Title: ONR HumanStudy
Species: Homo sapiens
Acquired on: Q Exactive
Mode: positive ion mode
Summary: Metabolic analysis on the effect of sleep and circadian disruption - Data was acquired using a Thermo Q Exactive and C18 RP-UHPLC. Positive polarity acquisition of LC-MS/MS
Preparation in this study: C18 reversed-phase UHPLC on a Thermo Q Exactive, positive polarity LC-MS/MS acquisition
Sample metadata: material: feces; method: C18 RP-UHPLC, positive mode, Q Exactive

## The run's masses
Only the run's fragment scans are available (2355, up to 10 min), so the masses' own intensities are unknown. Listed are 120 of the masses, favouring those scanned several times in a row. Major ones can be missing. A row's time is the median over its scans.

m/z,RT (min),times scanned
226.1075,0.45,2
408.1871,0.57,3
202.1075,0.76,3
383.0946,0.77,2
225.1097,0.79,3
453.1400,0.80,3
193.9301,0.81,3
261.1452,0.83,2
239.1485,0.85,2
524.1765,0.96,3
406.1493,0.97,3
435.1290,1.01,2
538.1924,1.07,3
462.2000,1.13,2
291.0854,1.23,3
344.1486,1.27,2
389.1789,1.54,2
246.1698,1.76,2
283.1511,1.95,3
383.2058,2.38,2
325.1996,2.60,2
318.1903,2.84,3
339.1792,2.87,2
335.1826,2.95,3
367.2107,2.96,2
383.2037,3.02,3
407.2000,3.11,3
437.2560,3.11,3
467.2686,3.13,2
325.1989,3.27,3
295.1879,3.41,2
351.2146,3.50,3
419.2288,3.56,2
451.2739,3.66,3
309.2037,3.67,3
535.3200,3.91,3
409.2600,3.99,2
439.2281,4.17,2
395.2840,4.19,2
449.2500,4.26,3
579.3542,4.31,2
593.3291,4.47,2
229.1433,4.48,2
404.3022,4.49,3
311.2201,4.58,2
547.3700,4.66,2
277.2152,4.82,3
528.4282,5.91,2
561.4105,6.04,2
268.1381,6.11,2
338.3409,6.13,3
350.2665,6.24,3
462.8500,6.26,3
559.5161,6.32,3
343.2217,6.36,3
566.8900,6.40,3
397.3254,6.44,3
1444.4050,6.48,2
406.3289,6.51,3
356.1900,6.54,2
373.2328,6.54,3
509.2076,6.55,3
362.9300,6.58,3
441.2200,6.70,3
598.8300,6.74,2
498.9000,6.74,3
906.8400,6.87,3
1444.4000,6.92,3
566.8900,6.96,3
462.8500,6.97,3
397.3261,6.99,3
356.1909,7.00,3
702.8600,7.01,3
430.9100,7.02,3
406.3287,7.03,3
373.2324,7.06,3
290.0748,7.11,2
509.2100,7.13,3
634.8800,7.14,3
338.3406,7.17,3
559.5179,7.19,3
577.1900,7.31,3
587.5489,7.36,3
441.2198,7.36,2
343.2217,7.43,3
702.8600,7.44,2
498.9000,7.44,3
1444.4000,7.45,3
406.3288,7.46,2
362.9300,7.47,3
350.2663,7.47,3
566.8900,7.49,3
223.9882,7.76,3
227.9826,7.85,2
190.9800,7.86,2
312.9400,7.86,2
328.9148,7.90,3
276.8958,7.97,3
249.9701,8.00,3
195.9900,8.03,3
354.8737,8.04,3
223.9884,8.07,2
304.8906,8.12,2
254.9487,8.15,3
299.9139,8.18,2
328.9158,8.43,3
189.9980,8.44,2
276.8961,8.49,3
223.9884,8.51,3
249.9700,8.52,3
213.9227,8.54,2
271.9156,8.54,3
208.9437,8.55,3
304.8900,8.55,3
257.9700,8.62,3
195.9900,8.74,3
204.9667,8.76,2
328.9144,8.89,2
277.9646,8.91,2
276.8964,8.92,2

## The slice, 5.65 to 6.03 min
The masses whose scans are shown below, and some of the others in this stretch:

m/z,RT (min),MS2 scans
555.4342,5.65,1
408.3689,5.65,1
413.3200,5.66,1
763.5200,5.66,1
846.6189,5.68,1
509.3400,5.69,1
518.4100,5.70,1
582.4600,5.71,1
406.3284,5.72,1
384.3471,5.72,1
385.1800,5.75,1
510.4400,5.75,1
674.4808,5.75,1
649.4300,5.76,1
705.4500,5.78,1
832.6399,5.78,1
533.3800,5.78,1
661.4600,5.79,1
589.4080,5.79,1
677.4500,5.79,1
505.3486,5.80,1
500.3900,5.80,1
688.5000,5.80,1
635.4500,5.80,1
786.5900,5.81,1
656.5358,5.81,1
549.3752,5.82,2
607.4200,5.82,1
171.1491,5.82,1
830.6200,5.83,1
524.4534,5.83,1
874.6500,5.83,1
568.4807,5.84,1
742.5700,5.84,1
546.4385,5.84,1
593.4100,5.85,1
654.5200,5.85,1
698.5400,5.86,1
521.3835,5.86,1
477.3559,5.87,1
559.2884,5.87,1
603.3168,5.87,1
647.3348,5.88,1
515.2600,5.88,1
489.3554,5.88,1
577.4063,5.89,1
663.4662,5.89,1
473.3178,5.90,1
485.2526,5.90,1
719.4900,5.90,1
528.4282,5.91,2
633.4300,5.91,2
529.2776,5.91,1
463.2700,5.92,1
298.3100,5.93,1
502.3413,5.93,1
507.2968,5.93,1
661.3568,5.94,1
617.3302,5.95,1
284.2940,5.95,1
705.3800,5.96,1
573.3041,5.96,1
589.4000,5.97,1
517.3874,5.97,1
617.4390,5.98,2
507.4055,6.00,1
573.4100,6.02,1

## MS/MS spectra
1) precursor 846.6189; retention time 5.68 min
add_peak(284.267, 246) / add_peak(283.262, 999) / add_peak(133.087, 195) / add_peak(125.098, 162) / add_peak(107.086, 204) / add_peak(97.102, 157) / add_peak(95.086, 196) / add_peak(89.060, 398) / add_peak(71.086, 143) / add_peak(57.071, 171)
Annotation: Probably PS 40:1, C46H88NO10P, as [M+H]+. A better scan would help confirm this.
Assigned peaks: 57.071 C4H9+ | 71.086 C5H11+ | 95.086 C7H11+ | 97.102 C7H13+ | 107.086 C8H11+ | 283.262 C18H35O2+

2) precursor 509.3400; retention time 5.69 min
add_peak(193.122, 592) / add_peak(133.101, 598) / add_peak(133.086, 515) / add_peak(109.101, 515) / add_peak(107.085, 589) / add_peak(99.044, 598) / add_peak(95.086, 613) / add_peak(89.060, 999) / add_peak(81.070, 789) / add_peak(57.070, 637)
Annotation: Tentative composition C27H50NaO7+.
Assigned peaks: 57.070 C4H9+ | 81.070 C6H9+ | 95.086 C7H11+ | 99.044 C5H7O2+ | 107.085 C8H11+ | 109.101 C8H13+ | 133.101 C10H13+ | 193.122 C12H17O2+

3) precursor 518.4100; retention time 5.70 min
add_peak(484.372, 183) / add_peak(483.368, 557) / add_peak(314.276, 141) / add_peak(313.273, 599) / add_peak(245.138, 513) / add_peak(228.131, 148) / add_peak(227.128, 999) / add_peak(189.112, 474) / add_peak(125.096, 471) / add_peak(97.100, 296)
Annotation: Tentative composition C28H56NO7+.
Assigned peaks: 189.112 C9H17O4+ | 227.128 C12H19O4+ | 245.138 C12H21O5+ | 313.273 C19H37O3+ | 483.368 C28H51O6+ loss of H2O + NH3

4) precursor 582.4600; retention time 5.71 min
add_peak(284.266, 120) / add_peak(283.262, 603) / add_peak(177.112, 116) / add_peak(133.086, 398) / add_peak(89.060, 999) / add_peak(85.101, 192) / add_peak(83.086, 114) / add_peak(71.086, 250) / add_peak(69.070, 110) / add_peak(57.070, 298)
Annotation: Tentatively CCCCCCCCCCCCCCCC(=O)OCCOCCOCCOCCOCCOCCOCCO or a related isomer (C30H60O9, [M+NH4]+).
Assigned peaks: 57.070 C4H9+ | 69.070 C5H9+ | 71.086 C5H11+ | 83.086 C6H11+ | 85.101 C6H13+ | 89.060 C4H9O2+ | 133.086 C6H13O3+ | 177.112 C8H17O4+ | 283.262 C18H35O2+

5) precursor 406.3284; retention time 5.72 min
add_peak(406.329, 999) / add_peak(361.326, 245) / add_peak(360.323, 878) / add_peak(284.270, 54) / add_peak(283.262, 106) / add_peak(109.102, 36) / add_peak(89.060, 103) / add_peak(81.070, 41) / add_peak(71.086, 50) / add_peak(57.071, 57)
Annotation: Likely formula C23H45NO3 ([M+Na]+, ion C23H45NNaO3+). This ion alone may not settle the call.
Assigned peaks: 57.071 C4H9+ | 71.086 C5H11+ | 81.070 C6H9+ | 109.102 C8H13+ | 283.262 C18H35O2+ | 360.323 C22H43NNaO+ loss of CH2O2 | 406.329 precursor

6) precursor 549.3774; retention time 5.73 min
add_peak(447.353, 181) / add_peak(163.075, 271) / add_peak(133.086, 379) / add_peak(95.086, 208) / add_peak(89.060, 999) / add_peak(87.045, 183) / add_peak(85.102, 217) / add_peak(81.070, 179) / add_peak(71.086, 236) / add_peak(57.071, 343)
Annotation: Likely formula C30H54O7 ([M+Na]+, ion C30H54NaO7+). This ion alone may not settle the call.
Assigned peaks: 57.071 C4H9+ | 71.086 C5H11+ | 81.070 C6H9+ | 85.102 C6H13+ | 87.045 C4H7O2+ | 95.086 C7H11+ | 163.075 C10H11O2+

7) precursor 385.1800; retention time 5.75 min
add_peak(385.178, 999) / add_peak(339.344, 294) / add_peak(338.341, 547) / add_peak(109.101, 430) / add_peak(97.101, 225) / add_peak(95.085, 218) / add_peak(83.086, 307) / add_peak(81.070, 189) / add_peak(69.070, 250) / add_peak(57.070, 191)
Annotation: By mass alone: 109.101 C8H13+, 97.101 C7H13+, 95.085 C7H11+, 83.086 C6H11+, 81.070 C6H9+, 69.070 C5H9+, 57.070 C4H9+.

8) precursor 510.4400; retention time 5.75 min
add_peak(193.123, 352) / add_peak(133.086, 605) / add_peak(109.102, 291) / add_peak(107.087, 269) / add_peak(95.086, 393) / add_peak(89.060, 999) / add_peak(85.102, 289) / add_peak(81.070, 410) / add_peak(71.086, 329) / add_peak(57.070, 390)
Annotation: Likely formula C27H56O7 ([M+NH4]+, ion C27H60NO7+). A better scan would help confirm this.
Assigned peaks: 57.070 C4H9+ | 71.086 C5H11+ | 81.070 C6H9+ | 85.102 C6H13+ | 95.086 C7H11+ | 107.087 C8H11+ | 109.102 C8H13+ | 193.123 C12H17O2+
Ranked candidates for C27H56O7 [M+NH4]+: CCCCCCCCCCCCCCCOCCOCCOCCOCCOCCOCCO, p=0.45 | not listed, p=0.55

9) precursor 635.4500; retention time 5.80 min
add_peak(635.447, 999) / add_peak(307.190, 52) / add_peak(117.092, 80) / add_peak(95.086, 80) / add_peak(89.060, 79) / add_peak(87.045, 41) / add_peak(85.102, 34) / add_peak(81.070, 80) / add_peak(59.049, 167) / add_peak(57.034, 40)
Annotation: By mass alone: 95.086 C7H11+, 89.060 C4H9O2+, 87.045 C4H7O2+, 85.102 C6H13+, 81.070 C6H9+, 59.049 C3H7O+, 57.034 C3H5O+.

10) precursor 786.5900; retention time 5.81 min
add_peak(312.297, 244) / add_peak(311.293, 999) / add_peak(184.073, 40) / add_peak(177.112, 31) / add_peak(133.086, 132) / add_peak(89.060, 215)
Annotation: Tentatively CCCCCCCCCCCCCCCCCC(=O)OCCOCCOCCOCCOCCOCCOCCOCCOCCOCCOCCO or a related isomer (C40H80O13, [M+NH4]+). Likely class: Fatty Acyls.
Assigned peaks: 89.060 C4H9O2+ | 133.086 C6H13O3+ | 311.293 C20H39O2+

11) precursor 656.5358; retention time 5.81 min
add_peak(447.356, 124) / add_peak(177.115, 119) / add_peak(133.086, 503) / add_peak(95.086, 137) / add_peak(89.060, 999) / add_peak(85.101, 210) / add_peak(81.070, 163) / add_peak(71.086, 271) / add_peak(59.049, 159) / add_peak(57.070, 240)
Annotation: Tentatively CCCCCCCCCCCCCCCCOCCOCCOCCOCCOCCOCCOCCOCCOCCO or a related isomer (C34H70O10, [M+NH4]+). Likely class: Organooxygen compounds.
Assigned peaks: 57.070 C4H9+ | 59.049 C3H7O+ | 71.086 C5H11+ | 81.070 C6H9+ | 85.101 C6H13+ | 95.086 C7H11+

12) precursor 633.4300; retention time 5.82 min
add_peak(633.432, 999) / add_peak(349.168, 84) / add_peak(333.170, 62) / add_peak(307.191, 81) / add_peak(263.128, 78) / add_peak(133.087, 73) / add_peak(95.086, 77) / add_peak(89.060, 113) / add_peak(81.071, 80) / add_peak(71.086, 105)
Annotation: By mass alone: 95.086 C7H11+, 89.060 C4H9O2+, 81.071 C6H9+, 71.086 C5H11+.

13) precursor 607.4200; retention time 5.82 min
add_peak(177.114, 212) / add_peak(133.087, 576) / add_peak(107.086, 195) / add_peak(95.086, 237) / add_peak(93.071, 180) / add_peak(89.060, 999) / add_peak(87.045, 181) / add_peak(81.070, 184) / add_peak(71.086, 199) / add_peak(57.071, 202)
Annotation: Tentative composition C35H59O8+.
Assigned peaks: 57.071 C4H9+ | 71.086 C5H11+ | 81.070 C6H9+ | 87.045 C4H7O2+ | 93.071 C7H9+ | 95.086 C7H11+ | 107.086 C8H11+

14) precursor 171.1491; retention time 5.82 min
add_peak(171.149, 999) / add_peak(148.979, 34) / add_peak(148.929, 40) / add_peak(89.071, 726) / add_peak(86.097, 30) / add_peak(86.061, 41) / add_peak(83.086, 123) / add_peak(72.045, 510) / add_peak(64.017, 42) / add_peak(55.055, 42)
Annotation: Likely formula C9H18N2O ([M+H]+, ion C9H19N2O+).
Assigned peaks: 55.055 C4H7+ | 72.045 C3H6NO+ loss of C6H13N | 83.086 C6H11+ loss of C3H8N2O | 86.061 C4H8NO+ loss of C5H11N | 86.097 C5H12N+ loss of C4H7NO | 89.071 C3H9N2O+ loss of C6H10 | 171.149 precursor
Ranked candidates for C9H18N2O [M+H]+: 3-Cyclohexyl-1,1-dimethylurea, CN(C)C(=O)NC1CCCCC1, p=0.28 | not listed, p=0.72

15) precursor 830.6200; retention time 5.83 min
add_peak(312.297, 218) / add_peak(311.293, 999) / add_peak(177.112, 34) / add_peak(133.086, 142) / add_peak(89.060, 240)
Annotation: Likely CCCCCCCCCCCCCCCCCC(=O)OCCOCCOCCOCCOCCOCCOCCOCCOCCOCCOCCOCCO or a close isomer (C42H84O14, [M+NH4]+). Likely class: Fatty Acyls.
Assigned peaks: 89.060 C4H9O2+ | 133.086 C6H13O3+ | 311.293 C20H39O2+

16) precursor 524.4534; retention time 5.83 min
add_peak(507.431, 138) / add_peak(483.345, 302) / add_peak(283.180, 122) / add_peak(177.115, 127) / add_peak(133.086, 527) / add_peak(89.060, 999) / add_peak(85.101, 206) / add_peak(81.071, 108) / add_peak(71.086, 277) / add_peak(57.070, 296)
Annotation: Likely formula C28H58O7 ([M+NH4]+, ion C28H62NO7+).
Assigned peaks: 57.070 C4H9+ | 71.086 C5H11+ | 81.071 C6H9+ | 85.101 C6H13+
Ranked candidates for C28H58O7 [M+NH4]+: CCCCCCCCCCCCCCCCOCCOCCOCCOCCOCCOCCO, p=0.20 | CCCCCCCCCCCCCCCCOCC(COCCOCCOCCOCCO)OC (in silico), p=0.04 | not listed, p=0.76

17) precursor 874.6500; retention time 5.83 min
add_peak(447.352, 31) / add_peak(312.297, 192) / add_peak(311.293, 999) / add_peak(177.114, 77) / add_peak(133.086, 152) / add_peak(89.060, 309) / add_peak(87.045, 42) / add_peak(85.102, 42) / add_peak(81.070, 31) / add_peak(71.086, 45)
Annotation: Likely formula C44H88O15 ([M+NH4]+, ion C44H92NO15+).
Assigned peaks: 71.086 C5H11+ | 85.102 C6H13+ | 87.045 C4H7O2+ | 89.060 C4H9O2+ | 133.086 C6H13O3+ | 311.293 C20H39O2+
Ranked candidates for C44H88O15 [M+NH4]+: CCCCCCCCCCCCCCCCCC(=O)OCCOCCOCCOCCOCCOCCOCCOCCOCCOCCOCCOCCOCCO (in silico), p=0.22 | not listed, p=0.78

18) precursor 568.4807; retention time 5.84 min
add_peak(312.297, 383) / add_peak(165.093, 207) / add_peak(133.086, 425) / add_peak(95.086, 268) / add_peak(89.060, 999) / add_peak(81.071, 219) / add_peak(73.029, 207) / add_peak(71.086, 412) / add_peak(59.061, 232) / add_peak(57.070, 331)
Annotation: Likely formula C30H62O8 ([M+NH4]+, ion C30H66NO8+). A better scan would help confirm this.
Assigned peaks: 57.070 C4H9+ | 71.086 C5H11+ | 73.029 C3H5O2+ | 81.071 C6H9+ | 95.086 C7H11+
Ranked candidates for C30H62O8 [M+NH4]+: CCCCCCCCCCCCCCCCOCCOCCOCCOCCOCCOCCOCCO, p=0.45 | not listed, p=0.55

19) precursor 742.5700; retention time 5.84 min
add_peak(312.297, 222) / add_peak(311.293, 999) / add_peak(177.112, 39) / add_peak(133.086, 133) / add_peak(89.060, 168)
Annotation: Tentatively CCCCCCCCCCCCCCCCCC(=O)OCCOCCOCCOCCOCCOCCOCCOCCOCCOCCO or a related isomer (C38H76O12, [M+NH4]+). Likely class: Fatty Acyls.
Assigned peaks: 89.060 C4H9O2+ | 133.086 C6H13O3+ | 311.293 C20H39O2+

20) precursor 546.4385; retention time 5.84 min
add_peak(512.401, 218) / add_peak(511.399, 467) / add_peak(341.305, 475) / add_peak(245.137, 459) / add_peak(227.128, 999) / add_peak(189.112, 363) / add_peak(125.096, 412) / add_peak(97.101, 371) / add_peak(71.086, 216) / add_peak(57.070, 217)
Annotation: Likely formula C30H56O7 ([M+NH4]+, ion C30H60NO7+). Likely class: Glycerolipids.
Assigned peaks: 57.070 C4H9+ | 71.086 C5H11+ | 97.101 C7H13+ | 189.112 C9H17O4+ | 227.128 C12H19O4+ | 245.137 C12H21O5+ | 341.305 C21H41O3+ | 511.399 C30H55O6+ loss of H2O + NH3

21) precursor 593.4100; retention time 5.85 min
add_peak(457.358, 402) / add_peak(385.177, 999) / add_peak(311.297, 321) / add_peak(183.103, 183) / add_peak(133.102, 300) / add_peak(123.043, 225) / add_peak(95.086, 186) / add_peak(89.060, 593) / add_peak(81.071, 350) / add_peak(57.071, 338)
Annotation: By mass alone: 133.102 C10H13+, 95.086 C7H11+, 89.060 C4H9O2+, 81.071 C6H9+, 57.071 C4H9+.

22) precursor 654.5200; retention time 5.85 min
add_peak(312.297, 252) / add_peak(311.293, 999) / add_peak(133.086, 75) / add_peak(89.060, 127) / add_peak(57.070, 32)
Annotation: Likely CCCCCCCCCCCCCCCCCC(=O)OCCOCCOCCOCCOCCOCCOCCOCCO or a close isomer (C34H68O10, [M+NH4]+). Likely class: Fatty Acyls.
Assigned peaks: 311.293 C20H39O2+

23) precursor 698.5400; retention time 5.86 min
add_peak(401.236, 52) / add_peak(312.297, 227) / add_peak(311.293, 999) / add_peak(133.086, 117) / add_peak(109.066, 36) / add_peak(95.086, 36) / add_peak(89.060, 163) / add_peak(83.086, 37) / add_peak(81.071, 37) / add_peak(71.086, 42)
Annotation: Likely formula C36H72O11 ([M+NH4]+, ion C36H76NO11+).
Assigned peaks: 71.086 C5H11+ | 89.060 C4H9O2+ | 133.086 C6H13O3+ | 311.293 C20H39O2+ | 401.236 C17H37O10+
Ranked candidates for C36H72O11 [M+NH4]+: CCCCCCCCCCCCCCCCCC(=O)OCCOCCOCCOCCOCCOCCOCCOCCOCCO, p=0.48 | not listed, p=0.52

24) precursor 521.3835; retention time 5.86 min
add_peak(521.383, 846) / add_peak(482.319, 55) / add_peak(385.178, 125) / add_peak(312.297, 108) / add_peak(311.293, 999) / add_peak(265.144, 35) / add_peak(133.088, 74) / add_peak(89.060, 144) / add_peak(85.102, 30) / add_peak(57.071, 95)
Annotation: By mass alone: 89.060 C4H9O2+, 57.071 C4H9+. Ranked ion formulas (unconfirmed): C31H53O6+ 0.49.

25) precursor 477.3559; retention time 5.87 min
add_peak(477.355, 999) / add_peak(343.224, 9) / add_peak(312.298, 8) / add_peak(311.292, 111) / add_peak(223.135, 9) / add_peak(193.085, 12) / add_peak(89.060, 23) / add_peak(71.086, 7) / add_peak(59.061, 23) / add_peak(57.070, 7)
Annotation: By mass alone: 89.060 C4H9O2+, 71.086 C5H11+, 59.061 C2H7N2+, 57.070 C4H9+.

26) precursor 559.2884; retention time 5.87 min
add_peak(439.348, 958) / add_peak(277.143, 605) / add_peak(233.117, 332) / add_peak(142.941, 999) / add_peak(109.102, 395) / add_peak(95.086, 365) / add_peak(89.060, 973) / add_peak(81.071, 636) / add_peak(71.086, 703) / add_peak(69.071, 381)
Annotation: By mass alone: 109.102 C8H13+, 95.086 C7H11+, 89.060 C4H9O2+, 81.071 C6H9+, 71.086 C5H11+, 69.071 C5H9+.

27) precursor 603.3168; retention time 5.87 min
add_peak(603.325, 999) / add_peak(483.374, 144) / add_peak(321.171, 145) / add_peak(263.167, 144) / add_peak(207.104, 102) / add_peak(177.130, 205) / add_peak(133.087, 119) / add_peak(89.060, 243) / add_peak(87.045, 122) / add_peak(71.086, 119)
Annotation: By mass alone: 89.060 C4H9O2+, 87.045 C4H7O2+, 71.086 C5H11+.

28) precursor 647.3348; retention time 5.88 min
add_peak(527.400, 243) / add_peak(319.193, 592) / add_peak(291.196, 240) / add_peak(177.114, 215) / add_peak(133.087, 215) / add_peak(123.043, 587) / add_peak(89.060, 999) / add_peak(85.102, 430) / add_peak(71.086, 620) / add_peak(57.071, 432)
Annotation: By mass alone: 89.060 C4H9O2+, 85.102 C6H13+, 71.086 C5H11+, 57.071 C4H9+.

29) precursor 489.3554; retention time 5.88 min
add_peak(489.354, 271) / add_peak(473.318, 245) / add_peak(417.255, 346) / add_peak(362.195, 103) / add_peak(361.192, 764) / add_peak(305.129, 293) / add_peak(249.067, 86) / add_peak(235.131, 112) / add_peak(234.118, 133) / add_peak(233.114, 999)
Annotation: Likely formula C28H50O5 ([M+Na]+, ion C28H50NaO5+). Much of the strong signal is not assigned to this ion.

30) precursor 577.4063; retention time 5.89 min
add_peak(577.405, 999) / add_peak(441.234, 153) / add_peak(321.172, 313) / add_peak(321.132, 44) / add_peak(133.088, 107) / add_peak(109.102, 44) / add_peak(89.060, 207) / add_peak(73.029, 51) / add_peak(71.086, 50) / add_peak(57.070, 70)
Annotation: Tentative composition C32H58NaO7+. A better scan would help confirm this.

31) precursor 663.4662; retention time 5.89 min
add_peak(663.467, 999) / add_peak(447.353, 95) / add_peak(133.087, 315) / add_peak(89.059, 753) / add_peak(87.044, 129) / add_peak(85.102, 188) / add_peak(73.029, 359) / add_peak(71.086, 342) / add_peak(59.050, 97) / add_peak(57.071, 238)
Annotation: By mass alone: 89.059 C4H9O2+, 87.044 C4H7O2+, 85.102 C6H13+, 73.029 C3H5O2+, 71.086 C5H11+, 59.050 C3H7O+, 57.071 C4H9+.

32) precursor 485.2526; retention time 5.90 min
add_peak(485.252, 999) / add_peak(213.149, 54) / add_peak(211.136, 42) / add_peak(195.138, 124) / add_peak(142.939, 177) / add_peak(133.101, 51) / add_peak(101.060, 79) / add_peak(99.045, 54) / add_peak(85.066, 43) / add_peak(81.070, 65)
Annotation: By mass alone: 133.101 C10H13+, 99.045 C5H7O2+, 85.066 C5H9O+, 81.070 C6H9+.

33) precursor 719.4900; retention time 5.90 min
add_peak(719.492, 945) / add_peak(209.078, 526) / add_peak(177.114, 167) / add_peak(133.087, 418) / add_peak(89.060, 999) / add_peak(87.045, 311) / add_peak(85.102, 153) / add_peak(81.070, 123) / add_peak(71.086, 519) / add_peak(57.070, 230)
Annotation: By mass alone: 89.060 C4H9O2+, 87.045 C4H7O2+, 85.102 C6H13+, 81.070 C6H9+, 71.086 C5H11+, 57.070 C4H9+.

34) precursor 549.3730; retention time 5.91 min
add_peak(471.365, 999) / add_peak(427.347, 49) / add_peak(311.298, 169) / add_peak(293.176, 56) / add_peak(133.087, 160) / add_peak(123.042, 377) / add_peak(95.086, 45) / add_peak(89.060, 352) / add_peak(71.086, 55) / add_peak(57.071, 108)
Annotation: Tentative composition C30H54NaO7+. This ion alone may not settle the call.

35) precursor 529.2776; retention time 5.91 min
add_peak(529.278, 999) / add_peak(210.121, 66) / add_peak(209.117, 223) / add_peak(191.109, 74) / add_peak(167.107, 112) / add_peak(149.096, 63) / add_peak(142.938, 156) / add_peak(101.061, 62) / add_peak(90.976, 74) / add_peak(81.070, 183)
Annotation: By mass alone: 101.061 C5H9O2+, 81.070 C6H9+.

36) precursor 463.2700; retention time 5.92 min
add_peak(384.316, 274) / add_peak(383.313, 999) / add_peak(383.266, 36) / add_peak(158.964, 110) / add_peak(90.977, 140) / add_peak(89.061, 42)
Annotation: Tentatively 2-[2-(2-pentadecoxyethoxy)ethoxy]ethyl hydrogen sulfate, CCCCCCCCCCCCCCCOCCOCCOCCOS(=O)(=O)O or a related isomer (C21H44O7S, [M+Na]+). Likely class: Organic sulfuric acids and derivatives.
Assigned peaks: 89.061 C4H9O2+ | 383.313 C21H44NaO4+ loss of SO3

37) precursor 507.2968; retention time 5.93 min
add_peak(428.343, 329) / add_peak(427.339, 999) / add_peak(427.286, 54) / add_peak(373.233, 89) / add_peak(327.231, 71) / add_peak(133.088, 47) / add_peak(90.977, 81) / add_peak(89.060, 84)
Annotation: Tentatively CCCCCCCCCCCCCCCOCCOCCOCCOCCOS(=O)(=O)O or a related isomer (C23H48O8S, [M+Na]+). Likely class: Organic sulfuric acids and derivatives.
Assigned peaks: 89.060 C4H9O2+ | 327.231 C17H36NaO2S+ | 427.286 C22H44NaO4S+ loss of CH4O4 | 427.339 C23H48NaO5+ loss of SO3

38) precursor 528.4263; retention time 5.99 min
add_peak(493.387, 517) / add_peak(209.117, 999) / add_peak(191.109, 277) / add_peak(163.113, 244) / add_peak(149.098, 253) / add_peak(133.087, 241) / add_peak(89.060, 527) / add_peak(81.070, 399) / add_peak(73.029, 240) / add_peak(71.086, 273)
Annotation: Ion formula C30H58NO6+; adduct and structure open. A better scan would help confirm this.
Assigned peaks: 71.086 C5H11+ | 73.029 C3H5O2+ | 81.070 C6H9+ | 209.117 C12H17O3+ | 493.387 C30H53O5+ loss of H2O + NH3

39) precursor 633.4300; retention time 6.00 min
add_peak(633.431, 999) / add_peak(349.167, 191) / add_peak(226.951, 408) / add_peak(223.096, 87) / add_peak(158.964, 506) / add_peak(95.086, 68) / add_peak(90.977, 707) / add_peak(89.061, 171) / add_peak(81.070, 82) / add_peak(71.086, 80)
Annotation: Tentative composition C35H62NaO8+. This ion alone may not settle the call. Much of the strong signal is not assigned to this ion.

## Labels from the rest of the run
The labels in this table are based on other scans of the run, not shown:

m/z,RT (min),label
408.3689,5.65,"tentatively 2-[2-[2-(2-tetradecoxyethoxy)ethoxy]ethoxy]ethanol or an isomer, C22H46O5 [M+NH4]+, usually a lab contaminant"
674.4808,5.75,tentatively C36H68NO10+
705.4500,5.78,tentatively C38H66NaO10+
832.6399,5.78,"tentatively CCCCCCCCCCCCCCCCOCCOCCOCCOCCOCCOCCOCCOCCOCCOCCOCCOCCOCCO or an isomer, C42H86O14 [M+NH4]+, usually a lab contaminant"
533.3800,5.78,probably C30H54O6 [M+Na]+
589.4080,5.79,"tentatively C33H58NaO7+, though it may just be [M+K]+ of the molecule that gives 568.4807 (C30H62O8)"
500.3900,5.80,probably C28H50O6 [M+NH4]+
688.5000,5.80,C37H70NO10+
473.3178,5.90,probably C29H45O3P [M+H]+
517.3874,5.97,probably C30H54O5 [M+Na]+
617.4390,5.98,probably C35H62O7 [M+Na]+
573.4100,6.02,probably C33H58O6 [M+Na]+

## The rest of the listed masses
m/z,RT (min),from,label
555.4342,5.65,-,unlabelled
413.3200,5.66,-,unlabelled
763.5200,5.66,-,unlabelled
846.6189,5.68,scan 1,"likely PS 40:1, C46H88NO10P [M+H]+"
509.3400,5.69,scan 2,tentatively C27H50NaO7+
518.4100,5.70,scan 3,tentatively C28H56NO7+
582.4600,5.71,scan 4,"tentatively CCCCCCCCCCCCCCCC(=O)OCCOCCOCCOCCOCCOCCOCCO or an isomer, C30H60O9 [M+NH4]+, usually a lab contaminant"
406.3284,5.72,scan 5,probably C23H45NO3 [M+Na]+
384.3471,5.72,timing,probably [M+H]+ of the molecule that gives 406.3284 (C23H45NO3)
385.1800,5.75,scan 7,unlabelled
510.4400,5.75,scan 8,probably C27H56O7 [M+NH4]+
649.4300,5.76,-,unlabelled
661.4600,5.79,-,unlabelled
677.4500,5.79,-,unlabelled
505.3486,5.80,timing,probably [M+Na]+ of the molecule that gives 500.3900 (C28H50O6)
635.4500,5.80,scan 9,unlabelled
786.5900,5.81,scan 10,"tentatively CCCCCCCCCCCCCCCCCC(=O)OCCOCCOCCOCCOCCOCCOCCOCCOCCOCCOCCO or an isomer, C40H80O13 [M+NH4]+, usually a lab contaminant"
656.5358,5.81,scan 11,"tentatively CCCCCCCCCCCCCCCCOCCOCCOCCOCCOCCOCCOCCOCCOCCO or an isomer, C34H70O10 [M+NH4]+, usually a lab contaminant"
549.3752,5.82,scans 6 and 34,probably C30H54O7 [M+Na]+
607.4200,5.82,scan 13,tentatively C35H59O8+
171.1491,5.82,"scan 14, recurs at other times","probably C9H18N2O [M+H]+ (perhaps background, or a peak's tail)"
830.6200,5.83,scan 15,"likely CCCCCCCCCCCCCCCCCC(=O)OCCOCCOCCOCCOCCOCCOCCOCCOCCOCCOCCOCCO or an isomer, C42H84O14 [M+NH4]+, usually a lab contaminant"
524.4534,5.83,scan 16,probably C28H58O7 [M+NH4]+
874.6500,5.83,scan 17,probably C44H88O15 [M+NH4]+
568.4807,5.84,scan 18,probably C30H62O8 [M+NH4]+
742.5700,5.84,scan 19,"tentatively CCCCCCCCCCCCCCCCCC(=O)OCCOCCOCCOCCOCCOCCOCCOCCOCCOCCO or an isomer, C38H76O12 [M+NH4]+, usually a lab contaminant"
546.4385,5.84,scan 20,probably C30H56O7 [M+NH4]+
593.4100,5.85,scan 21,unlabelled
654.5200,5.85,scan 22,"likely CCCCCCCCCCCCCCCCCC(=O)OCCOCCOCCOCCOCCOCCOCCOCCO or an isomer, C34H68O10 [M+NH4]+, usually a lab contaminant"
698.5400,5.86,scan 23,probably C36H72O11 [M+NH4]+
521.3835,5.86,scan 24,unlabelled
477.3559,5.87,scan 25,unlabelled
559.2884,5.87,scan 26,unlabelled
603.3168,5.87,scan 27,unlabelled
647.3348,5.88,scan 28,unlabelled
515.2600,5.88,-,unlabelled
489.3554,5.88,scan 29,probably C28H50O5 [M+Na]+ (the spectrum may be mixed)
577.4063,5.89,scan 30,tentatively C32H58NaO7+
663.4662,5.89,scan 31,unlabelled
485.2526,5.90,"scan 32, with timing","probably [M+2Na-H]+ of the molecule that gives 463.2700 (C21H44O7S), usually a lab contaminant"
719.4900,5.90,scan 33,unlabelled
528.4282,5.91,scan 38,probably C30H58NO6+
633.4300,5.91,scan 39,tentatively C35H62NaO8+ (the spectrum may be mixed)
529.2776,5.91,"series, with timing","probably [M+2Na-H]+ of the molecule that gives 507.2968 (tentatively CCCCCCCCCCCCCCCOCCOCCOCCOCCOS(=O)(=O)O or an isomer), usually a lab contaminant"
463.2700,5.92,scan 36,"tentatively 2-[2-(2-pentadecoxyethoxy)ethoxy]ethyl hydrogen sulfate or an isomer, C21H44O7S [M+Na]+, usually a lab contaminant"
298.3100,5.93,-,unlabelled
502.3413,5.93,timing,"probably [M+NH4]+ of the molecule that gives 507.2968 (tentatively CCCCCCCCCCCCCCCOCCOCCOCCOCCOS(=O)(=O)O or an isomer), usually a lab contaminant"
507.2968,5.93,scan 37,"tentatively CCCCCCCCCCCCCCCOCCOCCOCCOCCOS(=O)(=O)O or an isomer, C23H48O8S [M+Na]+, usually a lab contaminant"
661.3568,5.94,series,"likely an ethoxylated polymer, one of a series 44.026 Da apart in neutral mass"
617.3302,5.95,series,"likely an ethoxylated polymer, one of a series 44.026 Da apart in neutral mass"
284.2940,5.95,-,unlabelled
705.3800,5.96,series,"likely an ethoxylated polymer, one of a series 44.026 Da apart in neutral mass"
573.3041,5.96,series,"likely an ethoxylated polymer, one of a series 44.026 Da apart in neutral mass"
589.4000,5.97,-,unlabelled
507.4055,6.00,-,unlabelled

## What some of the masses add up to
- At 5.72 min, 2 masses probably come from one molecule, C23H45NO3: 406.3284 [M+Na]+ and 384.3471 [M+H]+.
- At 5.80 min, 2 masses probably come from one molecule, C28H50O6: 500.3900 [M+NH4]+ and 505.3486 [M+Na]+.
- At 5.92 min, 2 masses probably come from one molecule, tentatively 2-[2-(2-pentadecoxyethoxy)ethoxy]ethyl hydrogen sulfate or an isomer (C21H44O7S), usually a lab contaminant: 463.2700 [M+Na]+ and 485.2526 [M+2Na-H]+.
- At 5.93 min, 3 masses probably come from one molecule, tentatively CCCCCCCCCCCCCCCOCCOCCOCCOCCOS(=O)(=O)O or an isomer (C23H48O8S), usually a lab contaminant: 507.2968 [M+Na]+, 502.3413 [M+NH4]+ and 529.2776 [M+2Na-H]+.